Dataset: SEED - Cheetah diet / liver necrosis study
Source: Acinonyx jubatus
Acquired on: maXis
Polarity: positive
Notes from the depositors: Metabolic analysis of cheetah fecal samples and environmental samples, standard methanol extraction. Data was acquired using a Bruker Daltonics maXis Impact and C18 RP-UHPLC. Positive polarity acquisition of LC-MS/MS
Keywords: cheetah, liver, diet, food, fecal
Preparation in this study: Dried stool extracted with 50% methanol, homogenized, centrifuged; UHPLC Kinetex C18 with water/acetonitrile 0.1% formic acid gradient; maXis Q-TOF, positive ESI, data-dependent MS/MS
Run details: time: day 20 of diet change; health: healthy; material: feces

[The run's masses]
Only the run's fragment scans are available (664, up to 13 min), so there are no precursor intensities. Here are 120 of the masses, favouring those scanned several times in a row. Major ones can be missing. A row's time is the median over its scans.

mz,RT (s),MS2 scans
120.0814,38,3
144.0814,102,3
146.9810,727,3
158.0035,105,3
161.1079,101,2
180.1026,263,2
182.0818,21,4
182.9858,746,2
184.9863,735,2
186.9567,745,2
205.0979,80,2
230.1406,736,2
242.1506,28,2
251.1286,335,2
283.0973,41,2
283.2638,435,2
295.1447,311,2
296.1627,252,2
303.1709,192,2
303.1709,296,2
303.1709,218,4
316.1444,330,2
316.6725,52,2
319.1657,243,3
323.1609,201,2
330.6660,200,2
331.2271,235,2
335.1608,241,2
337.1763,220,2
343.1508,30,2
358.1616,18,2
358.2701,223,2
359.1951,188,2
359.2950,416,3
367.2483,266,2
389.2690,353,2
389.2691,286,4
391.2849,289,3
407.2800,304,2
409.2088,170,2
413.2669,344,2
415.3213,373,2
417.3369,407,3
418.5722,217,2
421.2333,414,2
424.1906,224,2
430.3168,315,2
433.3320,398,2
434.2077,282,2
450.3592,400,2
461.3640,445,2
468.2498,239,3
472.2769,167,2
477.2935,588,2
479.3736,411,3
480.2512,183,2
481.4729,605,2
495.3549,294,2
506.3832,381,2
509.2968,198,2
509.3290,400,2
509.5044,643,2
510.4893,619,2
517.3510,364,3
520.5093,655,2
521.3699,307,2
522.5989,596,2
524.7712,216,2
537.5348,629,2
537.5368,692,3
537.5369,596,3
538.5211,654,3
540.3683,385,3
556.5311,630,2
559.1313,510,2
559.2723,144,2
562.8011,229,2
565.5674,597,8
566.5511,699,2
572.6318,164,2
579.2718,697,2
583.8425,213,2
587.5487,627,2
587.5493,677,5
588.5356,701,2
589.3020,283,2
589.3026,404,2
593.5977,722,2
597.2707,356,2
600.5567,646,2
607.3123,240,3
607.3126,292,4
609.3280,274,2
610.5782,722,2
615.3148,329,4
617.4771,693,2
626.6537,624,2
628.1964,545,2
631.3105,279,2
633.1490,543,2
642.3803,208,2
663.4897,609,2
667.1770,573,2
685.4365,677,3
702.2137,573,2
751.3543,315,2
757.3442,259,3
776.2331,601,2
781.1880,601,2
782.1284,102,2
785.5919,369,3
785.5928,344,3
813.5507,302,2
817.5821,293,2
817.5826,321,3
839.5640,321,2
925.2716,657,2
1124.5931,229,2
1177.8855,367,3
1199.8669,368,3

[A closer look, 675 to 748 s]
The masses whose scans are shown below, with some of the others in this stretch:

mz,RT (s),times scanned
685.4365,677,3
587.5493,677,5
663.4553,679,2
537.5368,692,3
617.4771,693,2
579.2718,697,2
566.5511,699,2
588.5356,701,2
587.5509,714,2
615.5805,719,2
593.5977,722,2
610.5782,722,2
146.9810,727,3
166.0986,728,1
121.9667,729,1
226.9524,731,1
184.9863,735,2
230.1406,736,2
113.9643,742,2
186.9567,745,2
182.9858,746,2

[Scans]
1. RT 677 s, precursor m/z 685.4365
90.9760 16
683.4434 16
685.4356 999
Ion formula probably C42H63NaO4P+. This ion alone may not settle the call.

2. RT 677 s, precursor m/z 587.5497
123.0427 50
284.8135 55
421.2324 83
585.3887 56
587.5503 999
Likely inorganic or metal-containing ion. This scan alone may not settle the call. Confidence 0.77.

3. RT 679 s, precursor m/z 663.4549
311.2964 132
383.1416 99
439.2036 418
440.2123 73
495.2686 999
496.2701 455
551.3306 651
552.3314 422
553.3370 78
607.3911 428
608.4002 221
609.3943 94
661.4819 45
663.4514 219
Putatively Tris(2,4-di-tert-butylphenyl)phosphate (C42H63O4P, [M+H]+): CC(C)(C)c1ccc(OP(=O)(Oc2ccc(C(C)(C)C)cc2C(C)(C)C)Oc2ccc(C(C)(C)C)cc2C(C)(C)C)c(C(C)(C)C)c1. Belongs to Organic acids and derivatives > Organic phosphoric acids and derivatives.
Peak formulas, by exact mass:
  663.4514 = precursor
  608.4002 = C38H57O4P+•
  607.3911 = C38H56O4P+
  551.3306 = C34H48O4P+
  495.2686 = C30H40O4P+
  439.2036 = C26H32O4P+
  383.1416 = C22H24O4P+

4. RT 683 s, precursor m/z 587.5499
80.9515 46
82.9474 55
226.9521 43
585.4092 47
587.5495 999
Likely inorganic or metal-containing ion. This scan alone may not settle the call. Confidence 0.78.

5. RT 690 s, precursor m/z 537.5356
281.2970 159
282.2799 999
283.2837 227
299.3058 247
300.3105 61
[M+H]+ of C34H68N2O2; a weak lead is N-[2-(hexadecanoylamino)ethyl]hexadecanamide, CCCCCCCCCCCCCCCC(=O)NCCNC(=O)CCCCCCCCCCCCCCC or something close to it. Confidence 0.68. Likely class: Fatty Acyls.
Peak formulas, by exact mass:
  299.3058 = C18H39N2O+
  282.2799 = C18H36NO+
  281.2970 = C18H37N2+

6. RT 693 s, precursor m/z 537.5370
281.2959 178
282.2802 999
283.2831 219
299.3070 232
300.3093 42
[M+H]+ of C34H68N2O2; a weak lead is N-[2-(hexadecanoylamino)ethyl]hexadecanamide, CCCCCCCCCCCCCCCC(=O)NCCNC(=O)CCCCCCCCCCCCCCC or something close to it. Confidence 0.68. Likely class: Fatty Acyls.
Peak formulas, by exact mass:
  299.3070 = C18H39N2O+
  282.2802 = C18H36NO+
  281.2959 = C18H37N2+

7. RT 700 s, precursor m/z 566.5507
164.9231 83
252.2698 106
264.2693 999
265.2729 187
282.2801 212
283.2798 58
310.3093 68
[M+H]+ of Cer 18:1;O2/18:0, C36H71NO3 (rule-based lipid annotation).
Peak formulas, by exact mass:
  282.2801 = C18H36NO+
  264.2693 = C18H34N+
  252.2698 = C17H34N+

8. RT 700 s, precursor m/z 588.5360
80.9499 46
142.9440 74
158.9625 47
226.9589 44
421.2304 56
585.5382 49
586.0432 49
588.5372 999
Comes out with scan 7, and together they fit one molecule, C36H71NO3, as [M+H]+ there and [M+Na]+ here. The ion is then C36H71NNaO3+.

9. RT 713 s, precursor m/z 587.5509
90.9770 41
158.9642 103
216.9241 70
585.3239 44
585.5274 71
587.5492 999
Likely inorganic or metal-containing ion. This scan alone may not settle the call. Confidence 0.78.

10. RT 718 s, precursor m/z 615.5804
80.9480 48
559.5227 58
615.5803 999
Likely inorganic or metal-containing ion. This scan alone may not settle the call. Confidence 0.78.

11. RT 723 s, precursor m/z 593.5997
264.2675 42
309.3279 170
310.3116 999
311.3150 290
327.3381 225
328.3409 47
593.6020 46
Likely CCCCCCCCCCCCCCCCCC(=O)NCCNC(=O)CCCCCCCCCCCCCCCCC or a close isomer (C38H76N2O2, [M+H]+). Confidence 0.75. Likely class: Fatty Acyls.
Peak formulas, by exact mass:
  593.6020 = precursor
  327.3381 = C20H43N2O+
  310.3116 = C20H40NO+
  309.3279 = C20H41N2+

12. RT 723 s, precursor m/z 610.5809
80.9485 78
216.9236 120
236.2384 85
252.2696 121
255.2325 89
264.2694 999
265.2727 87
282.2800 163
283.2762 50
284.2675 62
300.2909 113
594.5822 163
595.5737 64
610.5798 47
C38H76NO4+; most likely C38H75NO4 as [M+H]+. No structure assigned. Confidence 0.81.
Peak formulas, by exact mass:
  610.5798 = precursor
  300.2909 = C18H38NO2+
  282.2800 = C18H36NO+
  264.2694 = C18H34N+
  255.2325 = C16H31O2+
  252.2696 = C17H34N+
  236.2384 = C16H30N+

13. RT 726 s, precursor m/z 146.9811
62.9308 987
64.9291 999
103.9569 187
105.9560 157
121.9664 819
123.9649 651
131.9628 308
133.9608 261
Likely inorganic or metal-containing ion. Confidence 0.80.

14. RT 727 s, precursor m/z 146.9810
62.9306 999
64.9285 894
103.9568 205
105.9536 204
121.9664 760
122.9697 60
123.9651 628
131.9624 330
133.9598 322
Likely inorganic or metal-containing ion. Confidence 0.80.

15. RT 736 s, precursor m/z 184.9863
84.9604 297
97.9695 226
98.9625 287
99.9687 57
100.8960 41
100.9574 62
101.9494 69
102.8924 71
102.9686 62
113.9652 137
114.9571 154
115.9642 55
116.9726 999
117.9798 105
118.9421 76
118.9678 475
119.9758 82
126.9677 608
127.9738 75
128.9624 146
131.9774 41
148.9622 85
Likely inorganic or metal-containing ion. Confidence 0.80.

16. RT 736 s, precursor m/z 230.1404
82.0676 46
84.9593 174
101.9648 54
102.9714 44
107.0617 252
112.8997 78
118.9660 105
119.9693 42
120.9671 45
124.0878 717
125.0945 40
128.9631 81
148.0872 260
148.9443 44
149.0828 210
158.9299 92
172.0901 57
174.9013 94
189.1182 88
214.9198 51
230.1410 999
Ion formula probably C12H16N5+. This scan alone may not settle the call. Confidence 0.88.
Peak formulas, by exact mass:
  230.1410 = precursor
  149.0828 = C7H9N4+
  148.0872 = C8H10N3+
  124.0878 = C6H10N3+
  107.0617 = C6H7N2+

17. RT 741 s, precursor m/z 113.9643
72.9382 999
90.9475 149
Likely inorganic or metal-containing ion. Confidence 0.80.

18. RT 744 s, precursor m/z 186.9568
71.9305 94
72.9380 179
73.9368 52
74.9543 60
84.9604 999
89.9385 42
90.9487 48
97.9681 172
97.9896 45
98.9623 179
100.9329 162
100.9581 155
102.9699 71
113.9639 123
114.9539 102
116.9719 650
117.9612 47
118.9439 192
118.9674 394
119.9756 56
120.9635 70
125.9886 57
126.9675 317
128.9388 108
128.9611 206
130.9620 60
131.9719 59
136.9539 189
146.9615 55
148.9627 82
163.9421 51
Likely inorganic or metal-containing ion. Confidence 0.80.

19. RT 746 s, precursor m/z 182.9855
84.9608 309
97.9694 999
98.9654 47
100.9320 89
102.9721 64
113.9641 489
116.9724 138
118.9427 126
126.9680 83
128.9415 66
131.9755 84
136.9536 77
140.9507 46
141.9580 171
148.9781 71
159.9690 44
Likely inorganic or metal-containing ion. Confidence 0.80.

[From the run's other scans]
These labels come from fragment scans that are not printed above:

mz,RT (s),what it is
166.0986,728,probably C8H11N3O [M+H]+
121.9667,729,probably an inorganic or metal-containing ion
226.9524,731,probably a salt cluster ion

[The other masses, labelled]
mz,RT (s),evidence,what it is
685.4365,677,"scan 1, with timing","probably [M+Na]+ of the molecule that gives 663.4553 (putatively Tris(2,4-di-tert-butylphenyl)phosphate), usually a lab contaminant"
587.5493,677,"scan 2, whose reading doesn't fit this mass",not assigned
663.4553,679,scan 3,"putatively Tris(2,4-di-tert-butylphenyl)phosphate, C42H63O4P [M+H]+, usually a lab contaminant"
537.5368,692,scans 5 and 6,"tentatively N-[2-(hexadecanoylamino)ethyl]hexadecanamide or an isomer, C34H68N2O2 [M+H]+, usually a lab contaminant"
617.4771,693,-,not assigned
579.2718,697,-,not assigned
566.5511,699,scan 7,"Cer 18:1;O2/18:0, C36H71NO3 [M+H]+"
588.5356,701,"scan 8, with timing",probably [M+Na]+ of the molecule that gives 566.5511 (Cer 18:1;O2/18:0)
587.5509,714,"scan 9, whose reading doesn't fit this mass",not assigned
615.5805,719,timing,"probably [M+Na]+ of the molecule that gives 593.5977 (C38H76N2O2), usually a lab contaminant"
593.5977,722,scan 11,"likely CCCCCCCCCCCCCCCCCC(=O)NCCNC(=O)CCCCCCCCCCCCCCCCC or an isomer, C38H76N2O2 [M+H]+, usually a lab contaminant"
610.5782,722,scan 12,probably C38H75NO4 [M+H]+
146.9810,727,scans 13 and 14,probably an inorganic or metal-containing ion
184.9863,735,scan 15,probably an inorganic or metal-containing ion
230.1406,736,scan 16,tentatively C12H16N5+
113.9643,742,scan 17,probably an inorganic or metal-containing ion
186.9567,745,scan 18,probably an inorganic or metal-containing ion
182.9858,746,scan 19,probably an inorganic or metal-containing ion

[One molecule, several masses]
- At 679 s, 2 masses probably come from one molecule, putatively Tris(2,4-di-tert-butylphenyl)phosphate (C42H63O4P), usually a lab contaminant: 663.4553 [M+H]+ and 685.4365 [M+Na]+.
- At 699 s, 2 masses probably come from one molecule, Cer 18:1;O2/18:0 (C36H71NO3): 566.5511 [M+H]+ and 588.5356 [M+Na]+.
- At 722 s, 2 masses probably come from one molecule, likely CCCCCCCCCCCCCCCCCC(=O)NCCNC(=O)CCCCCCCCCCCCCCCCC or an isomer (C38H76N2O2), usually a lab contaminant: 593.5977 [M+H]+ and 615.5805 [M+Na]+.